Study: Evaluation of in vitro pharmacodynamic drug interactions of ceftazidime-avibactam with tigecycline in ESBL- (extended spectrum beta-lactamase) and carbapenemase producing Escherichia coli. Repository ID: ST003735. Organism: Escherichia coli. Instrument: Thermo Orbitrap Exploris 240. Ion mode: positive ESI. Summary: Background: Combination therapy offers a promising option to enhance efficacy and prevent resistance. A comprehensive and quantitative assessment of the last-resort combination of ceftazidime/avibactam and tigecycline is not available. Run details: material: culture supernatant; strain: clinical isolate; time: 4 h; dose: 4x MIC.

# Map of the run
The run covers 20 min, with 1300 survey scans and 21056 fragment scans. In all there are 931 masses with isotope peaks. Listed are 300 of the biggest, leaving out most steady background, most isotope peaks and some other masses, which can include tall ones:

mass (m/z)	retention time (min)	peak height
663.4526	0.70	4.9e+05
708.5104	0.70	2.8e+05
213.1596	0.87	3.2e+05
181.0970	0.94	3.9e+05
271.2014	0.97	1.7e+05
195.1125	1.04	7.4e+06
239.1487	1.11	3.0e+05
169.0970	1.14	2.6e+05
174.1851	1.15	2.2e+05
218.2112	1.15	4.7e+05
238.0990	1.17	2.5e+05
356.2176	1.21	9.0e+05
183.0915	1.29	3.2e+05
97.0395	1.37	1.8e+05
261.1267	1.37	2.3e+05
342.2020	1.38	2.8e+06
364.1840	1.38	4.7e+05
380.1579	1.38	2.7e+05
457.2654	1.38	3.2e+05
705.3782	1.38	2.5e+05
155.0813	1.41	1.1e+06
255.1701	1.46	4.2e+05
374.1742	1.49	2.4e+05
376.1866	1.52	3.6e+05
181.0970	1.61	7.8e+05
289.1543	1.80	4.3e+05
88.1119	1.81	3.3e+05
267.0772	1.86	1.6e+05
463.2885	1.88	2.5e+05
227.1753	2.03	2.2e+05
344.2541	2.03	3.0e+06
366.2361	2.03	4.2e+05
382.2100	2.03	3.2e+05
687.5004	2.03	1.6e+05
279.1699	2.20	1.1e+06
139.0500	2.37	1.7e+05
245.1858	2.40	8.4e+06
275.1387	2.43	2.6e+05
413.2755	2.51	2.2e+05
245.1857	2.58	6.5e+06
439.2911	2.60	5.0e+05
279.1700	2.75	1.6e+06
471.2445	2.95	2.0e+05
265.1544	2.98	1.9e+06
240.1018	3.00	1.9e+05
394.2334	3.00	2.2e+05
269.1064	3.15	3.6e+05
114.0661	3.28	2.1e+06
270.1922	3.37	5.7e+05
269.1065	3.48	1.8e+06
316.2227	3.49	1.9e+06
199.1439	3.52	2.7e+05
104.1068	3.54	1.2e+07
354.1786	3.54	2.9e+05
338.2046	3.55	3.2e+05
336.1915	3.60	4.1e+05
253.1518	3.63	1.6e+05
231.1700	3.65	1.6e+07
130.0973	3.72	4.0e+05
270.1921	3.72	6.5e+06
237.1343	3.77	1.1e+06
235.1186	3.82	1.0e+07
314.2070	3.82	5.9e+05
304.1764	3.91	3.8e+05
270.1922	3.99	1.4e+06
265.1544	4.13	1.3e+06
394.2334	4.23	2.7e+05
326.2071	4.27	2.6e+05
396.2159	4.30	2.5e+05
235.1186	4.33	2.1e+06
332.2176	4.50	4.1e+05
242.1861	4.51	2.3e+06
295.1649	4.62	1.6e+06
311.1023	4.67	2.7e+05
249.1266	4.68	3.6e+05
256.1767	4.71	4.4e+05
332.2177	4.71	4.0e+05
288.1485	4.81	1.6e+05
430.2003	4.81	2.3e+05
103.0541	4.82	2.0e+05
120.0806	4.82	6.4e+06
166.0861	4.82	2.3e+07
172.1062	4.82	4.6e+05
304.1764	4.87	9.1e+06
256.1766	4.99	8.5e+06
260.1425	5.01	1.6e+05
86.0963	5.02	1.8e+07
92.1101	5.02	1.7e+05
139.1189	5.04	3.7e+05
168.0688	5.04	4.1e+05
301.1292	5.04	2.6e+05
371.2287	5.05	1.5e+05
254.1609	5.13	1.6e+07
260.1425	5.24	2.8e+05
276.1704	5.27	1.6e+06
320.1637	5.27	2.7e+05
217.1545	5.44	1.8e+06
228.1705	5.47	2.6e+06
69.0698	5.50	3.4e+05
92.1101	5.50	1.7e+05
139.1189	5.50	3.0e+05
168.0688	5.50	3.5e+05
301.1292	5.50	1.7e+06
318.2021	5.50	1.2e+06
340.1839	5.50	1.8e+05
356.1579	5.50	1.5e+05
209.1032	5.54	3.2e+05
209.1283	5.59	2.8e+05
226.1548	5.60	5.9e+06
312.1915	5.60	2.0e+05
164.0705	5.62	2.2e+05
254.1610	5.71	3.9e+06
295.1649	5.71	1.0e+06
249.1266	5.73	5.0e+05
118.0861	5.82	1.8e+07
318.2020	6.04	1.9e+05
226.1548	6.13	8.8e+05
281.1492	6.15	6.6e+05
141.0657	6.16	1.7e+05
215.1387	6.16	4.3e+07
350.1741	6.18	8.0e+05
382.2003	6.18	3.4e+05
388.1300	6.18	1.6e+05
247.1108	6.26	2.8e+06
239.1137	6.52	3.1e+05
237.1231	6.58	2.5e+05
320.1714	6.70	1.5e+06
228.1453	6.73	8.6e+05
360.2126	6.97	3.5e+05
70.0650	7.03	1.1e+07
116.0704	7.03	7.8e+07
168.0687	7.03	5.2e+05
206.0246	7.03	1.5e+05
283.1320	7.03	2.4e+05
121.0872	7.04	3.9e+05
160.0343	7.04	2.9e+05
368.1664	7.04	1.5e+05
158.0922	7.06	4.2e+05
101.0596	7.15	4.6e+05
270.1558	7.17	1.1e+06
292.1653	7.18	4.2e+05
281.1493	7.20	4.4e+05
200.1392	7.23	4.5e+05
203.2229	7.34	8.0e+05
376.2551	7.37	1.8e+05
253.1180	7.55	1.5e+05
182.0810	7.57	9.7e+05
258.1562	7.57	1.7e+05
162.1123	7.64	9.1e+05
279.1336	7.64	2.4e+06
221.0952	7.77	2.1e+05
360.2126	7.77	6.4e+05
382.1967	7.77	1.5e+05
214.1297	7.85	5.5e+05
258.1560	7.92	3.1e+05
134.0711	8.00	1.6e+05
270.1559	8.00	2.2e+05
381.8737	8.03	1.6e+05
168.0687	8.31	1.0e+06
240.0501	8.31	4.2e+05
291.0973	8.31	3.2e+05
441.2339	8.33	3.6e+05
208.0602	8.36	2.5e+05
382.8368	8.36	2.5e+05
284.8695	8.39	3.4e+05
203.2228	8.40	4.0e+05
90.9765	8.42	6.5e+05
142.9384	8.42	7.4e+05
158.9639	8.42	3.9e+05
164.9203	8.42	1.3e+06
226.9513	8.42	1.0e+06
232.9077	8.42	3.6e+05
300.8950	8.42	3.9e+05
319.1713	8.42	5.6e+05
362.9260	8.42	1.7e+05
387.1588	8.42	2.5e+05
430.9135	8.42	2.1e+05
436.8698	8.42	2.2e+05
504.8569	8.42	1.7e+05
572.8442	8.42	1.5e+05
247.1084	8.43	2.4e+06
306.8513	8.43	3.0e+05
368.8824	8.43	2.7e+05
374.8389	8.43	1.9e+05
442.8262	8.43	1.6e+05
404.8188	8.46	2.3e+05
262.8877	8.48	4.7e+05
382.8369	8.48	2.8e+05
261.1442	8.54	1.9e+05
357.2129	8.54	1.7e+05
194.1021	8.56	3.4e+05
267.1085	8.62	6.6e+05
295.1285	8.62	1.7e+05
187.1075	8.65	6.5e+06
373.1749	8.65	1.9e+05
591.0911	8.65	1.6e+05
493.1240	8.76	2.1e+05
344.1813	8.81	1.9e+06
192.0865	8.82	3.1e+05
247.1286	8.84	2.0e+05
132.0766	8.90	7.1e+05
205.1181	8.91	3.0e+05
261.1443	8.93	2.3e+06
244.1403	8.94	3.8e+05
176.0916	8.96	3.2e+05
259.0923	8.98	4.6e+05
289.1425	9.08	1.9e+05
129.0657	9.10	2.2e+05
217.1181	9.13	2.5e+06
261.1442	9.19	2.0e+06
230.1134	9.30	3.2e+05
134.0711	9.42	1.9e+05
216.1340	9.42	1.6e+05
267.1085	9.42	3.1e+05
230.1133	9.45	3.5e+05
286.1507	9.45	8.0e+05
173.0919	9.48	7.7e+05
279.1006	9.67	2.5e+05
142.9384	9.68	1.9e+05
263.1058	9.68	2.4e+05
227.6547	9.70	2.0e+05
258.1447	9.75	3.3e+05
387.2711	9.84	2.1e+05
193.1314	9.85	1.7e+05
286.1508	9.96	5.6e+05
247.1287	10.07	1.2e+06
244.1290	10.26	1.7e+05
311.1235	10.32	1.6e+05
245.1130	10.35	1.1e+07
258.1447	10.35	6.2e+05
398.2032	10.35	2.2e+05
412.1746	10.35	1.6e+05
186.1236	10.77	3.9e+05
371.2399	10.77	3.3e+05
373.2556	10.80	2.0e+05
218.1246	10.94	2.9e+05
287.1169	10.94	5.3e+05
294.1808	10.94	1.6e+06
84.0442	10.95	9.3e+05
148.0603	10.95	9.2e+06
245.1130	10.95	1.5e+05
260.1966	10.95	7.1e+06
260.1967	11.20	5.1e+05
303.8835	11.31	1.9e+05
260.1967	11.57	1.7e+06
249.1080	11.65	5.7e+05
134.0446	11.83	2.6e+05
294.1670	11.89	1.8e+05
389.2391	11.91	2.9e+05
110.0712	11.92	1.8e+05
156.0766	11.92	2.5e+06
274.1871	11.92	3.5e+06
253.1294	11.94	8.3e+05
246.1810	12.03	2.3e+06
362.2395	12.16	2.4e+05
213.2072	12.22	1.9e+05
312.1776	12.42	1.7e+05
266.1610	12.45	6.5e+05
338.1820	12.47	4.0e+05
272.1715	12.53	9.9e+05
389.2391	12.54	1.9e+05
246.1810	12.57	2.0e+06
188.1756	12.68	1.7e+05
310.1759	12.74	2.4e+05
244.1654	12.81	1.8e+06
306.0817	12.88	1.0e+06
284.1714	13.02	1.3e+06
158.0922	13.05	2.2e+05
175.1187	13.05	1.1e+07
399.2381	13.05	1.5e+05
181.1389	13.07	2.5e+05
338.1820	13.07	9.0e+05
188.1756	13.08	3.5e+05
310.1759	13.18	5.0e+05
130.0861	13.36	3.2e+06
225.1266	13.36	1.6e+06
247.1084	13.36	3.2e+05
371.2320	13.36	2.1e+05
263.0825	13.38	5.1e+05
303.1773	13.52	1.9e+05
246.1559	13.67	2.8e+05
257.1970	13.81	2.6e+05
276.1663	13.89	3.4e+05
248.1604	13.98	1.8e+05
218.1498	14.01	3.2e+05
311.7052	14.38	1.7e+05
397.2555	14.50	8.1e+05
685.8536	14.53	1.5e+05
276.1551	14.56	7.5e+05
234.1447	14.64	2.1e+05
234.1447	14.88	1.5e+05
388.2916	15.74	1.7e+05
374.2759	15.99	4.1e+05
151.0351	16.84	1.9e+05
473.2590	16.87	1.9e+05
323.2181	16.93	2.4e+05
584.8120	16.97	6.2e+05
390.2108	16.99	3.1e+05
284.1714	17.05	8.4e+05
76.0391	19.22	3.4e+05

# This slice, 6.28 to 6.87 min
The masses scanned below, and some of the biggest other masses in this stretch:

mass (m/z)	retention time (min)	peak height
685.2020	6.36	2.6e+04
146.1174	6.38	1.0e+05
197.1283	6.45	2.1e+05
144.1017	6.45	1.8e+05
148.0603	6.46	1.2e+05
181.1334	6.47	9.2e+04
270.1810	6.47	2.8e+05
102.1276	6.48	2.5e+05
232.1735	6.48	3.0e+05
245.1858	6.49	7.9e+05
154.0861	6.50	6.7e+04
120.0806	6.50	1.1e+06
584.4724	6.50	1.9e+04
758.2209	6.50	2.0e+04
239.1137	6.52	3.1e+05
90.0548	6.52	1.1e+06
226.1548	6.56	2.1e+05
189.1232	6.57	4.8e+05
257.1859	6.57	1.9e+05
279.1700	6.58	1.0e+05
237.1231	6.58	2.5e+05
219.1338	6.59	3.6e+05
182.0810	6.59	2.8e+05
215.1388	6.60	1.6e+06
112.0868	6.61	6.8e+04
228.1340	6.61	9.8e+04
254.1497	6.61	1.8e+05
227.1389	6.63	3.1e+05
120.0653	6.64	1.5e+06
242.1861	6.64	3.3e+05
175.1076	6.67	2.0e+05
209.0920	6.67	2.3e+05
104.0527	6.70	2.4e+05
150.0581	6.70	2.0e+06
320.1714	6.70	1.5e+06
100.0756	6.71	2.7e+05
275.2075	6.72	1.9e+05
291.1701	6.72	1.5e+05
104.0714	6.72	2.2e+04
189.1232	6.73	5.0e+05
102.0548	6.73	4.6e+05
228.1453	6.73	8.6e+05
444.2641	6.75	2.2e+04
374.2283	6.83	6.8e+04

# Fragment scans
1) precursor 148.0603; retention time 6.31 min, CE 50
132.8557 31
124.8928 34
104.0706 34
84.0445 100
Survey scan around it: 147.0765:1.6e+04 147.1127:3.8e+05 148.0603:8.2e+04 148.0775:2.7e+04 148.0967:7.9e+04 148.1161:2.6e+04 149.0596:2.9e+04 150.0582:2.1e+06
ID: C5H10NO4+; most likely C5H9NO4 as [M+H]+. No structure assigned. The spectrum may be mixed.
Possible structures for C5H9NO4 [M+H]+ (probability): glutamic acid, NC(CCC(=O)O)C(=O)O: 0.32; 4-Hydroxyglutamate semialdehyde, NC(CC(O)C=O)C(=O)O: 0.04; other: 0.64
Fragment ions: 84.0445: C4H6NO+; 104.0706: C4H10NO2+

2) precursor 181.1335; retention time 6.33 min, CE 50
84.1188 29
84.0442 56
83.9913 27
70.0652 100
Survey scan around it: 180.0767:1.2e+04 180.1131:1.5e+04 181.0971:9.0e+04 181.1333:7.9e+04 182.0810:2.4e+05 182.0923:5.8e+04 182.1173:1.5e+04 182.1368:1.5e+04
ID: Composition C10H17N2O+; not identified further.
Fragment ions: 70.0652: C4H8N+; 84.0442: C4H6NO+

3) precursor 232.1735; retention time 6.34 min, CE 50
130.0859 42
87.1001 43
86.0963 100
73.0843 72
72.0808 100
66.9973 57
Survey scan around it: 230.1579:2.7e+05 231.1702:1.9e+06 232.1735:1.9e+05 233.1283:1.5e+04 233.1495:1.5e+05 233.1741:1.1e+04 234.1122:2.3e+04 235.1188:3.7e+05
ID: [M+H]+ of C11H22N2O3; a weak lead is ValylIsoleucine, CCC(C)C(NC(=O)C(N)C(C)C)C(=O)O or something close to it. Class: Carboxylic acids and derivatives. What was isolated is the M+1 isotope of that ion.

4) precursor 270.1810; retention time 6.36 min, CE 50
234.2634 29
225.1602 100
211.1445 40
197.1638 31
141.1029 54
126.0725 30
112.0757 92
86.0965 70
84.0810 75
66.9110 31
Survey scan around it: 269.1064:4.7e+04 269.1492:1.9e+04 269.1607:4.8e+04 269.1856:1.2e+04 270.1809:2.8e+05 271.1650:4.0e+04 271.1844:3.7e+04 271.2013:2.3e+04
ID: Composition C13H24N3O3+; not identified further. Class: Carboxylic acids and derivatives.
Fragment ions: 84.0810: C5H10N+; 86.0965: C5H12N+; 112.0757: C6H10NO+; 141.1029: C7H13N2O+; 211.1445: C11H19N2O2+; 225.1602: C12H21N2O2+

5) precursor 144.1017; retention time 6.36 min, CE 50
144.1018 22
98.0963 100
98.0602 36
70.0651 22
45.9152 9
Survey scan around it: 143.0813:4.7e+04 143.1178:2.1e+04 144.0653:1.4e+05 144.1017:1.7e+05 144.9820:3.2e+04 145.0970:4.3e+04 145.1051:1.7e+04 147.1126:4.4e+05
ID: Composition C7H14NO2+; not identified further. Class: Carboxylic acids and derivatives.
Fragment ions: 70.0651: C4H8N+; 98.0602: C5H8NO+; 98.0963: C6H12N+; 144.1018: C7H14NO2+ (precursor)

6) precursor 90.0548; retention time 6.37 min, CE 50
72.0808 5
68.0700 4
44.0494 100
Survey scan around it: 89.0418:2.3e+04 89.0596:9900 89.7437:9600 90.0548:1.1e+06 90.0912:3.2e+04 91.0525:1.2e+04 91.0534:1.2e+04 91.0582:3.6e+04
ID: Composition C3H8NO2+; not identified further.
Possible structures for C3H7NO2 [M+H]+ (probability): Alanine, CC(N)C(=O)O: 0.26; other: 0.74
Fragment ions: 44.0494: C2H6N+

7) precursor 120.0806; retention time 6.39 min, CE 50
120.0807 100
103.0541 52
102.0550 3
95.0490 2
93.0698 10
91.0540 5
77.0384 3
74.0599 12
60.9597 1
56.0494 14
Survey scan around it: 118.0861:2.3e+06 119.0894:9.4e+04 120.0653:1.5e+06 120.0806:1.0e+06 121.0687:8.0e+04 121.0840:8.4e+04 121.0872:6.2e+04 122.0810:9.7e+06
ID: Composition C8H10N+; not identified further. May be an in-source fragment.
Fragment ions: 56.0494: C3H6N+; 77.0384: C6H5+; 91.0540: C7H7+; 93.0698: C7H9+; 103.0541: C8H7+; 120.0807: C8H10N+ (precursor)

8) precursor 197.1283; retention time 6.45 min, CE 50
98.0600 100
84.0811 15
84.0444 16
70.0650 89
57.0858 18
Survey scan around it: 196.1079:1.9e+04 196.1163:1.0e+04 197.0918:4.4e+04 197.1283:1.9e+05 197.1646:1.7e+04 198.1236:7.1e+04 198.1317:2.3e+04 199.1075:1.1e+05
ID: C10H17N2O2+; most likely C10H16N2O2 as [M+H]+. No structure assigned.
Fragment ions: 70.0650: C4H8N+; 84.0444: C4H6NO+; 84.0811: C5H10N+; 98.0600: C5H8NO+

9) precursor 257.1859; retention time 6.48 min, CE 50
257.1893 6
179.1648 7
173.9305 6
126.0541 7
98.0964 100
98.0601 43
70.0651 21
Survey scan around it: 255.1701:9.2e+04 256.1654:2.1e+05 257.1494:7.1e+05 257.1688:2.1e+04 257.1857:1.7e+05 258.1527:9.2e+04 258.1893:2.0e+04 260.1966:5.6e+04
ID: Best ion formula, uncertain: C13H25N2O3+. The spectrum may be mixed.
Fragment ions: 70.0651: C4H8N+; 98.0601: C5H8NO+; 98.0964: C6H12N+; 126.0541: C6H8NO2+

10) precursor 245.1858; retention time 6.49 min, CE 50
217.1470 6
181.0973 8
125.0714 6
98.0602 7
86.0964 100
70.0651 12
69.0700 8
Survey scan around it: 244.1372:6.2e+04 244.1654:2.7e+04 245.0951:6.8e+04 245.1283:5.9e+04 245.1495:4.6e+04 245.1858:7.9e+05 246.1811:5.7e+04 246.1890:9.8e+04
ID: [M+H]+ of C12H24N2O3; a weak lead is H-Leu-Ile-OH, CCC(C)C(NC(=O)C(N)CC(C)C)C(=O)O or something close to it. Class: Carboxylic acids and derivatives.
Fragment ions: 69.0700: C5H9+; 70.0651: C4H8N+; 86.0964: C5H12N+; 98.0602: C5H8NO+; 125.0714: C6H9N2O+

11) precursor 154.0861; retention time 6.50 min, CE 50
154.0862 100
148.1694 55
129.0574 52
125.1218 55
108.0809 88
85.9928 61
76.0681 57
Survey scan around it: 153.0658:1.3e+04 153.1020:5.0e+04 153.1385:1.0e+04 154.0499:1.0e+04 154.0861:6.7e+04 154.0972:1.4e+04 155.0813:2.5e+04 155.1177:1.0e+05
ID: Best ion formula, uncertain: C8H12NO2+. Much of the strong signal is not assigned to this ion.

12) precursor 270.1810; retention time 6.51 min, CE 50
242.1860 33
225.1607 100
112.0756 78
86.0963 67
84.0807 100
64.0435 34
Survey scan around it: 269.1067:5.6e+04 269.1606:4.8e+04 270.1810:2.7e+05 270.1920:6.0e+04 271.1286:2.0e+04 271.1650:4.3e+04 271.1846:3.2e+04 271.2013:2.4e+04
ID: Best ion formula, uncertain: C13H24N3O3+.
Fragment ions: 84.0807: C5H10N+; 86.0963: C5H12N+; 112.0756: C6H10NO+; 225.1607: C12H21N2O2+; 242.1860: C12H24N3O2+

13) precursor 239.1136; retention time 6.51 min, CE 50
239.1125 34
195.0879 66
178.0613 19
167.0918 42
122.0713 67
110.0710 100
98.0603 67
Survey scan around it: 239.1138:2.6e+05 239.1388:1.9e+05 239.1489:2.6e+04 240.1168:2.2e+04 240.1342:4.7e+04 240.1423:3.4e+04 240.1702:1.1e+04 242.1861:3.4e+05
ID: Composition C10H15N4O3+; not identified further. Class: Carboxylic acids and derivatives.
Possible structures (probability): Thr-His, CC(O)C(N)C(=O)NC(Cc1cnc[nH]1)C(=O)O as [M+H-H2O]+: 0.08; CC(O)C1NC(=O)C(Cc2cnc[nH]2)NC1=O as [M+H]+ (in silico): 0.04; Histidylthreonine, CC(O)C(NC(=O)C(N)Cc1c[nH]cn1)C(=O)O as [M+H-H2O]+: 0.03; other: 0.85
Fragment ions: 98.0603: C5H8NO+; 110.0710: C5H8N3+; 122.0713: C6H8N3+; 167.0918: C7H11N4O+; 178.0613: C8H8N3O2+; 195.0879: C8H11N4O2+; 239.1125: C10H15N4O3+ (precursor)

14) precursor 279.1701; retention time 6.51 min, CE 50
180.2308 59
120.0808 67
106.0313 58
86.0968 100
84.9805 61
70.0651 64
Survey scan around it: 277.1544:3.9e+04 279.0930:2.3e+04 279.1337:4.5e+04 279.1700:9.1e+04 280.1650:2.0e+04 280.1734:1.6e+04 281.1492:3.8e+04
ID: [M+H]+ of C15H22N2O3; a weak lead is H-Leu-Phe-OH, CC(C)CC(N)C(=O)NC(Cc1ccccc1)C(=O)O or something close to it. Class: Carboxylic acids and derivatives.
Possible structures for C15H22N2O3 [M+H]+ (probability): H-Leu-Phe-OH, CC(C)CC(N)C(=O)NC(Cc1ccccc1)C(=O)O: 0.16; other: 0.84
Fragment ions: 70.0651: C4H8N+; 86.0968: C5H12N+; 120.0808: C8H10N+

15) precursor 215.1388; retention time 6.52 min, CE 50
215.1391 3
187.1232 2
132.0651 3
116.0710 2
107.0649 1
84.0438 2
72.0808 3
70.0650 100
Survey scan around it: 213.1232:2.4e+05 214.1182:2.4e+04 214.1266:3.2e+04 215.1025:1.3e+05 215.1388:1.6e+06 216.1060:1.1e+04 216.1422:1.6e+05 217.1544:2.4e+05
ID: [M+H]+ of C10H18N2O3; probably H-Pro-Val-OH, CC(C)C(NC(=O)C1CCCN1)C(=O)O or a near isomer. Class: Carboxylic acids and derivatives.
Fragment ions: 70.0650: C4H8N+; 215.1391: C10H19N2O3+ (precursor)

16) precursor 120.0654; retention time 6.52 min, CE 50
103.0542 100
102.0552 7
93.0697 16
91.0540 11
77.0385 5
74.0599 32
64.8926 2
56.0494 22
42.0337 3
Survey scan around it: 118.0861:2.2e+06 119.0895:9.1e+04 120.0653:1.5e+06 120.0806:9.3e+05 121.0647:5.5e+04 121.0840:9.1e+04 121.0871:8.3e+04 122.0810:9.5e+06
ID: Composition C4H10NO3+; not identified further.

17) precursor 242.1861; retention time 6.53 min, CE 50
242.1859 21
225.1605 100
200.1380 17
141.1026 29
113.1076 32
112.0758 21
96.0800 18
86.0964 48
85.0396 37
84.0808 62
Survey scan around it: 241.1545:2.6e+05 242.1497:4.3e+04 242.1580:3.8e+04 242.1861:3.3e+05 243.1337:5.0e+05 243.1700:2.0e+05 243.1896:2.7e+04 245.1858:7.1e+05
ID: C12H24N3O2+; most likely C12H23N3O2 as [M+H]+. No structure assigned.
Possible structures for C12H23N3O2 [M+H]+ (probability): 3-(4-aminobutyl)-6-(2-methylpropyl)piperazine-2,5-dione, CC(C)CC1NC(=O)C(CCCCN)NC1=O: 0.34; 3-(4-aminobutyl)-6-[(2S)-butan-2-yl]piperazine-2,5-dione, CCC(C)C1NC(=O)C(CCCCN)NC1=O (in silico): 0.12; other: 0.54
Fragment ions: 84.0808: C5H10N+; 85.0396: C3H5N2O+; 86.0964: C5H12N+; 96.0800: C6H10N+; 112.0758: C6H10NO+; 113.1076: C6H13N2+; 141.1026: C7H13N2O+; 225.1605: C12H21N2O2+; 242.1859: C12H24N3O2+ (precursor)

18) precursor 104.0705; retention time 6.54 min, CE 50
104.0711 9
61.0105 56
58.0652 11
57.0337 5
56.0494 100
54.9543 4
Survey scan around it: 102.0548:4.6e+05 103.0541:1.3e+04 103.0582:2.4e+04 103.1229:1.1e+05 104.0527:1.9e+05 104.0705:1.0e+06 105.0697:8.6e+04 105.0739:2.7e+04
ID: C4H10NO2+; most likely C4H9NO2 as [M+H]+. No structure assigned.
Possible structures for C4H9NO2 [M+H]+ (probability): (3-aminooxetan-3-yl)methanol, NC1(CO)COC1: 0.11; other: 0.89
Fragment ions: 56.0494: C3H6N+; 57.0337: C3H5O+; 58.0652: C3H8N+; 104.0711: C4H10NO2+ (precursor)

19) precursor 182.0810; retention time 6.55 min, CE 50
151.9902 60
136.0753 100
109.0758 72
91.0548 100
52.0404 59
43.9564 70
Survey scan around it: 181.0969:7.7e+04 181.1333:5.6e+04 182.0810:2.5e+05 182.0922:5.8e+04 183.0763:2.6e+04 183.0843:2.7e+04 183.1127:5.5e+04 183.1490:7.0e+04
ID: C9H12NO3+; most likely C9H11NO3 as [M+H]+. No structure assigned.

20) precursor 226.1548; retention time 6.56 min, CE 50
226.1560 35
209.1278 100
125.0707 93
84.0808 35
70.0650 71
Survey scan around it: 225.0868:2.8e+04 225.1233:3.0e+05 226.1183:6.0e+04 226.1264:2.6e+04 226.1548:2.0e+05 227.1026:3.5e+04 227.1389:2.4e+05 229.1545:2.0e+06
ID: C11H20N3O2+; most likely C11H19N3O2 as [M+H]+. No structure assigned. Class: Carboxylic acids and derivatives.
Fragment ions: 70.0650: C4H8N+; 84.0808: C5H10N+; 125.0707: C6H9N2O+; 209.1278: C11H17N2O2+; 226.1560: C11H20N3O2+ (precursor)

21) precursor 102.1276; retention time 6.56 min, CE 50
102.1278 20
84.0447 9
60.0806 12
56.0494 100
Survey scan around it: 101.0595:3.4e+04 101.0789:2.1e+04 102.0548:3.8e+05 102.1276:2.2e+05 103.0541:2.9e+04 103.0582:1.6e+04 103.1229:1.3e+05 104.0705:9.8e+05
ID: C6H16N+; most likely C6H15N as [M+H]+. No structure assigned. The spectrum may be mixed.

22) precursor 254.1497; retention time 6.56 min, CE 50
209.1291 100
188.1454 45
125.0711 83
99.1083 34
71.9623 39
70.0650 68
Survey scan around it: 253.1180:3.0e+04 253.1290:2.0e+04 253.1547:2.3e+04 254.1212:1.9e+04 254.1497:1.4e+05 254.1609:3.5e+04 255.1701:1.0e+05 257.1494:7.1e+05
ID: Composition C12H20N3O3+; not identified further. Class: Carboxylic acids and derivatives. A better scan would help confirm this.
Fragment ions: 70.0650: C4H8N+; 125.0711: C6H9N2O+; 209.1291: C11H17N2O2+

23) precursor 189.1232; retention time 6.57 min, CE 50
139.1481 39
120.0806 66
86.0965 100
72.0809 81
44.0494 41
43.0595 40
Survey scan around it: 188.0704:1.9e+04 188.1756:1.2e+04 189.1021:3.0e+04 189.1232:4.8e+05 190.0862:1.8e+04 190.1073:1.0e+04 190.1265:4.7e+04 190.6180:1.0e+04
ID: C8H17N2O3+; most likely C8H16N2O3 as [M+H]+. No structure assigned. Class: Carboxylic acids and derivatives.
Fragment ions: 44.0494: C2H6N+; 72.0809: C4H10N+; 86.0965: C5H12N+

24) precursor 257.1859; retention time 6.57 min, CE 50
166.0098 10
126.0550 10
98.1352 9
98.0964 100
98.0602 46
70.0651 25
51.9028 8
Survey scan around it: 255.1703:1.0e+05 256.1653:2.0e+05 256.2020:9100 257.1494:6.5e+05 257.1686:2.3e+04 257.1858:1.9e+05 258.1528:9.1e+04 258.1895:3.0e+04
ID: Best ion formula, uncertain: C13H25N2O3+. The spectrum may be mixed.
Fragment ions: 70.0651: C4H8N+; 98.0602: C5H8NO+; 98.0964: C6H12N+; 126.0550: C6H8NO2+

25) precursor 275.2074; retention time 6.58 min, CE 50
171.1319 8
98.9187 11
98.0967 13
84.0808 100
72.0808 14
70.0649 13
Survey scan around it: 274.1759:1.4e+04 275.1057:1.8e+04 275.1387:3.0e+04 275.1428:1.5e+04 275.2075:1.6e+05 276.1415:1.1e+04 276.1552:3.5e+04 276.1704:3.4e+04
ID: C12H27N4O3+; most likely C12H26N4O3 as [M+H]+. No structure assigned. Class: Carboxylic acids and derivatives.
Fragment ions: 70.0649: C4H8N+; 72.0808: C4H10N+; 84.0808: C5H10N+; 98.0967: C6H12N+

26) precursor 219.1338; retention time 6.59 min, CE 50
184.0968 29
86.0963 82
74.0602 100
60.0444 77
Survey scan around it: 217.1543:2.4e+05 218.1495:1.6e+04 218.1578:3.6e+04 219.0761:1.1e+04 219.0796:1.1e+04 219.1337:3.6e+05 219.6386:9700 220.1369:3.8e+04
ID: [M+H]+ of C9H18N2O4; a weak lead is Serylleucine, CC(C)CC(NC(=O)C(N)CO)C(=O)O or something close to it. Class: Carboxylic acids and derivatives.
Possible structures for C9H18N2O4 [M+H]+ (probability): Serylleucine, CC(C)CC(NC(=O)C(N)CO)C(=O)O: 0.18; other: 0.82
Fragment ions: 60.0444: C2H6NO+; 74.0602: C3H8NO+; 86.0963: C5H12N+; 184.0968: C9H14NO3+

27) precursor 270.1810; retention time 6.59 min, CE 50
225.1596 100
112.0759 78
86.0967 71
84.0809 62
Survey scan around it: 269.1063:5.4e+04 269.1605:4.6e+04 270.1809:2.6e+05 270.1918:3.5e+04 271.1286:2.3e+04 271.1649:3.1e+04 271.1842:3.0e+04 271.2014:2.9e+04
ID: Best ion formula, uncertain: C13H24N3O3+.
Fragment ions: 84.0809: C5H10N+; 86.0967: C5H12N+; 112.0759: C6H10NO+; 225.1596: C12H21N2O2+

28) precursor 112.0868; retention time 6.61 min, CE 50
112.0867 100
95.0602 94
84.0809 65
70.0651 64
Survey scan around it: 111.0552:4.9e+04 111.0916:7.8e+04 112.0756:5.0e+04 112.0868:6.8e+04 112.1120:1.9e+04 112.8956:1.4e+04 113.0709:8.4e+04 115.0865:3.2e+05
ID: C5H10N3+; most likely C5H9N3 as [M+H]+. No structure assigned. The spectrum may be mixed.
Fragment ions: 70.0651: C4H8N+; 95.0602: C5H7N2+; 112.0867: C5H10N3+ (precursor)

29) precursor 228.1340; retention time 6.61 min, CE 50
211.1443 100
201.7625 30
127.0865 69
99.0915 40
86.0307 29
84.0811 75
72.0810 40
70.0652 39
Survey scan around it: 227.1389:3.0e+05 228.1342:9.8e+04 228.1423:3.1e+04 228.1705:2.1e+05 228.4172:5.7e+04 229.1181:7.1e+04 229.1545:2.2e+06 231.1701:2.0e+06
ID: Composition C10H18N3O3+; not identified further. This ion alone may not settle the call. The spectrum may be mixed.
Fragment ions: 70.0652: C4H8N+; 72.0810: C4H10N+; 84.0811: C5H10N+; 99.0915: C5H11N2+; 127.0865: C6H11N2O+

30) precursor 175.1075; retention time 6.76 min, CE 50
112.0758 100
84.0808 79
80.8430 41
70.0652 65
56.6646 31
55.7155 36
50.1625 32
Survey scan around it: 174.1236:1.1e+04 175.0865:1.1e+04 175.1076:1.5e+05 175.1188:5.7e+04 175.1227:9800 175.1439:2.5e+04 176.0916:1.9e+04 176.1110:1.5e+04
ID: Composition C7H15N2O3+; not identified further. Class: Carboxylic acids and derivatives.
Possible structures for C7H14N2O3 [M+H]+ (probability): N-epsilon-Formyl-L-lysine, NC(CCCCNC=O)C(=O)O: 0.14; other: 0.86
Fragment ions: 70.0652: C4H8N+; 84.0808: C5H10N+; 112.0758: C6H10NO+

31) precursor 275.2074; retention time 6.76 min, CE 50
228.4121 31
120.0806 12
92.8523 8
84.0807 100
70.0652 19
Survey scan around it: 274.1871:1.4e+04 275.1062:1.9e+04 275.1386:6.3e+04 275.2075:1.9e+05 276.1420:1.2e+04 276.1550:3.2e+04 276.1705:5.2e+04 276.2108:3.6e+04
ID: Best ion formula, uncertain: C12H27N4O3+.
Fragment ions: 70.0652: C4H8N+; 84.0807: C5H10N+; 120.0806: C8H10N+

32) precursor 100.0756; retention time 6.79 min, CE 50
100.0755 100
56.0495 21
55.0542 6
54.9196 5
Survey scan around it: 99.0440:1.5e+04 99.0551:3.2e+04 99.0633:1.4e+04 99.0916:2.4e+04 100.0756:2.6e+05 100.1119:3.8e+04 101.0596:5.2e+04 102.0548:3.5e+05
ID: Composition C5H10NO+; not identified further.
Fragment ions: 55.0542: C4H7+; 56.0495: C3H6N+; 100.0755: C5H10NO+ (precursor)

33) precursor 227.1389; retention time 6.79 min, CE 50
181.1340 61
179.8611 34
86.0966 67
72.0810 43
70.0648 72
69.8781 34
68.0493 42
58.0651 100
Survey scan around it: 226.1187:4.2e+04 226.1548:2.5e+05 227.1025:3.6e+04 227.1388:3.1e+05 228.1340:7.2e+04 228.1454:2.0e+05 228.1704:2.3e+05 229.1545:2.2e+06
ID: C11H19N2O3+; most likely C11H18N2O3 as [M+H]+. No structure assigned. Class: Carboxylic acids and derivatives.
Possible structures for C11H18N2O3 [M+H]+ (probability): cyclo(L-Leu-L-4-Hyp), CC(C)CC1NC(=O)C2CC(O)CN2C1=O: 0.12; CC(C)CC1NC(=O)C2C(O)CCN2C1=O: 0.10; CCC(C)C1NC(=O)C2C(O)CCN2C1=O: 0.07; CCC(C)C1NC(=O)C2CCC(O)N2C1=O: 0.04; Staphyloamide A, CCC(C)C1NC(=O)C2(O)CCCN2C1=O: 0.04; other: 0.63
Fragment ions: 58.0651: C3H8N+; 68.0493: C4H6N+; 70.0648: C4H8N+; 72.0810: C4H10N+; 86.0966: C5H12N+; 181.1340: C10H17N2O+

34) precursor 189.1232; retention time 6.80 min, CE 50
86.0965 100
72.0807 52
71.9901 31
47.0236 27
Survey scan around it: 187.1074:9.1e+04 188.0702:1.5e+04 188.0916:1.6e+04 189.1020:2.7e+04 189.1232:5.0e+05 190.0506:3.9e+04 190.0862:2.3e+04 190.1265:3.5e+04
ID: Composition C8H17N2O3+; not identified further. Class: Carboxylic acids and derivatives.
Fragment ions: 72.0807: C4H10N+; 86.0965: C5H12N+

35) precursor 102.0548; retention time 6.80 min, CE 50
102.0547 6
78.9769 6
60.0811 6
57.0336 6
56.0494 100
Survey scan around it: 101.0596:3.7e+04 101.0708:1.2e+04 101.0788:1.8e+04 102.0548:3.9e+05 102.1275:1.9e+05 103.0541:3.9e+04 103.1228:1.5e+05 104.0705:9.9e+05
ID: Composition C4H8NO2+; not identified further. May be an in-source fragment.
Fragment ions: 56.0494: C3H6N+; 57.0336: C3H5O+; 102.0547: C4H8NO2+ (precursor)

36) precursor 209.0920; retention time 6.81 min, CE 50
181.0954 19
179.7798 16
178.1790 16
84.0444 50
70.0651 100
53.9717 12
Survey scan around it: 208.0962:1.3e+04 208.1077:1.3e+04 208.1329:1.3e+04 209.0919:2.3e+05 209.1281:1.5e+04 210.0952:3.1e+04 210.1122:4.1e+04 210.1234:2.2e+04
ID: Composition C10H13N2O3+; not identified further. Class: Carboxylic acids and derivatives.
Possible structures (probability): 1,7-diazatricyclo[7.3.0.03,7]dodecane-2,6,8-trione, O=C1C2CCC(=O)N2C(=O)C2CCCN12 as [M+H]+: 0.21; Cyclo(Pro-Glu), O=C(O)CCC1NC(=O)C2CCCN2C1=O as [M+H-H2O]+: 0.10; PyroGlu-Pro, O=C1CCC(C(=O)N2CCCC2C(=O)O)N1 as [M+H-H2O]+: 0.06; other: 0.63
Fragment ions: 70.0651: C4H8N+; 84.0444: C4H6NO+

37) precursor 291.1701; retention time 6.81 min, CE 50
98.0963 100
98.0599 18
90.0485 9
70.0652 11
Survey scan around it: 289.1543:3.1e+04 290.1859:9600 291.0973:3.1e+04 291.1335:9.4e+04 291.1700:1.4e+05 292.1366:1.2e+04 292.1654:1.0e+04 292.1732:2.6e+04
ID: [M+H]+ of C16H22N2O3; a weak lead is ethyl piperidinoacetylaminobenzoate, CCOC(=O)c1ccc(NC(=O)CN2CCCCC2)cc1 or something close to it. Class: Benzene and substituted derivatives.
Possible structures for C16H22N2O3 [M+H]+ (probability): ethyl piperidinoacetylaminobenzoate, CCOC(=O)c1ccc(NC(=O)CN2CCCCC2)cc1: 0.38; CN1CCCCC1C(=O)NC(Cc1ccccc1)C(=O)O: 0.05; other: 0.57
Fragment ions: 70.0652: C4H8N+; 98.0599: C5H8NO+; 98.0963: C6H12N+

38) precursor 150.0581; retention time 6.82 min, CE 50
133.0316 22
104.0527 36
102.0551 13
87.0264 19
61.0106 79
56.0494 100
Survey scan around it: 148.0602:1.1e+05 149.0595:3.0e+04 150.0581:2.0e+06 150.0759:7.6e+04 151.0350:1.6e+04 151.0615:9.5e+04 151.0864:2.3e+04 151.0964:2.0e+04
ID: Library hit: Methionine; C5H11NO2S; [M+H]+; CSCCC(N)C(=O)O. Compound class: Organic acids and derivatives > Carboxylic acids and derivatives.
Fragment ions: 56.0494: C3H6N+; 61.0106: C2H5S+; 87.0264: C4H7S+; 102.0551: C4H8NO2+; 104.0527: C4H10NS+; 133.0316: C5H9O2S+

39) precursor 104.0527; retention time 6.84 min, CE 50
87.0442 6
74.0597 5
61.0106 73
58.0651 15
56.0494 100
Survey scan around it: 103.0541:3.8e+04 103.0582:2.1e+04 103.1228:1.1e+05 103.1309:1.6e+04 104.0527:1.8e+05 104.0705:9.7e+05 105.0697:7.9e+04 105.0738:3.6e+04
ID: Composition C4H10NS+; not identified further. May be an in-source fragment.
Fragment ions: 56.0494: C3H6N+; 58.0651: C3H8N+; 61.0106: C2H5S+

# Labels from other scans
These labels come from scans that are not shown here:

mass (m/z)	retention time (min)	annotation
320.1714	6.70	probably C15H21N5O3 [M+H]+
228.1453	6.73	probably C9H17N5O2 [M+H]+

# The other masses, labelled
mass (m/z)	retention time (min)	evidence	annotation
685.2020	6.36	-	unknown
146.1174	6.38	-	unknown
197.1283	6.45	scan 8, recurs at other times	probably C10H16N2O2 [M+H]+ (perhaps background, or a peak's tail)
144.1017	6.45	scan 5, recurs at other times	C7H14NO2+ (perhaps background, or a peak's tail)
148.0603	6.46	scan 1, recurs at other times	probably C5H9NO4 [M+H]+ (the spectrum may be mixed) (perhaps background, or a peak's tail)
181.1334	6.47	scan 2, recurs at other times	C10H17N2O+ (perhaps background, or a peak's tail)
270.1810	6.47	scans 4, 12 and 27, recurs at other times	C13H24N3O3+ (perhaps background, or a peak's tail)
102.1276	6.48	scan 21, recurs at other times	probably C6H15N [M+H]+ (the spectrum may be mixed) (perhaps background, or a peak's tail)
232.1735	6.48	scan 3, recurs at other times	perhaps an isotope peak of C11H23N2O3+ (perhaps background, or a peak's tail)
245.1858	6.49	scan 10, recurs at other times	tentatively H-Leu-Ile-OH or an isomer, C12H24N2O3 [M+H]+ (perhaps background, or a peak's tail)
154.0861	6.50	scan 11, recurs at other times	tentatively C8H12NO2+ (the spectrum may be mixed) (perhaps background, or a peak's tail)
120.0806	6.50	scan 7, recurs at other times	C8H10N+ (perhaps background, or a peak's tail)
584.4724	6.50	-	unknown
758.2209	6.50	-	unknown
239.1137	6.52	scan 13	C10H15N4O3+
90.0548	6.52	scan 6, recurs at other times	C3H8NO2+ (perhaps background, or a peak's tail)
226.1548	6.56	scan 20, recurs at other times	probably C11H19N3O2 [M+H]+ (perhaps background, or a peak's tail)
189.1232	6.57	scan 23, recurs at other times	probably C8H16N2O3 [M+H]+ (perhaps background, or a peak's tail)
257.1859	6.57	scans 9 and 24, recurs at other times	tentatively C13H25N2O3+ (the spectrum may be mixed) (perhaps background, or a peak's tail)
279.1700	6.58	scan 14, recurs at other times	tentatively H-Leu-Phe-OH or an isomer, C15H22N2O3 [M+H]+ (perhaps background, or a peak's tail)
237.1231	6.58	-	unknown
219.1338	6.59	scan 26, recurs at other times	tentatively Serylleucine or an isomer, C9H18N2O4 [M+H]+ (perhaps background, or a peak's tail)
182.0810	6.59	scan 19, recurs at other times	probably C9H11NO3 [M+H]+ (perhaps background, or a peak's tail)
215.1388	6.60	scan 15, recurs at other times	likely H-Pro-Val-OH or an isomer, C10H18N2O3 [M+H]+ (perhaps background, or a peak's tail)
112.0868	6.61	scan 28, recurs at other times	probably C5H9N3 [M+H]+ (the spectrum may be mixed) (perhaps background, or a peak's tail)
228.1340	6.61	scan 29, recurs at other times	probably C10H18N3O3+ (the spectrum may be mixed) (perhaps background, or a peak's tail)
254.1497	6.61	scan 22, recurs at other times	probably C12H20N3O3+ (perhaps background, or a peak's tail)
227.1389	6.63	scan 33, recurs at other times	probably C11H18N2O3 [M+H]+ (perhaps background, or a peak's tail)
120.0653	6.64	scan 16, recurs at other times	probably C4H10NO3+ (perhaps background, or a peak's tail)
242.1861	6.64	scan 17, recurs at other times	probably C12H23N3O2 [M+H]+ (perhaps background, or a peak's tail)
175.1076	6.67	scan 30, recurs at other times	C7H15N2O3+ (perhaps background, or a peak's tail)
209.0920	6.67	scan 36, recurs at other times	C10H13N2O3+ (perhaps background, or a peak's tail)
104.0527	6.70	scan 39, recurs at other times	C4H10NS+ (perhaps background, or a peak's tail)
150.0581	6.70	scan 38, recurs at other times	putatively Methionine, C5H11NO2S [M+H]+ (perhaps background, or a peak's tail)
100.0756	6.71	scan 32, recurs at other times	C5H10NO+ (perhaps background, or a peak's tail)
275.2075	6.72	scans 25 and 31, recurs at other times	probably C12H26N4O3 [M+H]+ (perhaps background, or a peak's tail)
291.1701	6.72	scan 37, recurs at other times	tentatively ethyl piperidinoacetylaminobenzoate or an isomer, C16H22N2O3 [M+H]+ (perhaps background, or a peak's tail)
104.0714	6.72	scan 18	probably C4H9NO2 [M+H]+
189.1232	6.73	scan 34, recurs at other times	C8H17N2O3+ (perhaps background, or a peak's tail)
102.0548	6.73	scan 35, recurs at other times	C4H8NO2+ (perhaps background, or a peak's tail)
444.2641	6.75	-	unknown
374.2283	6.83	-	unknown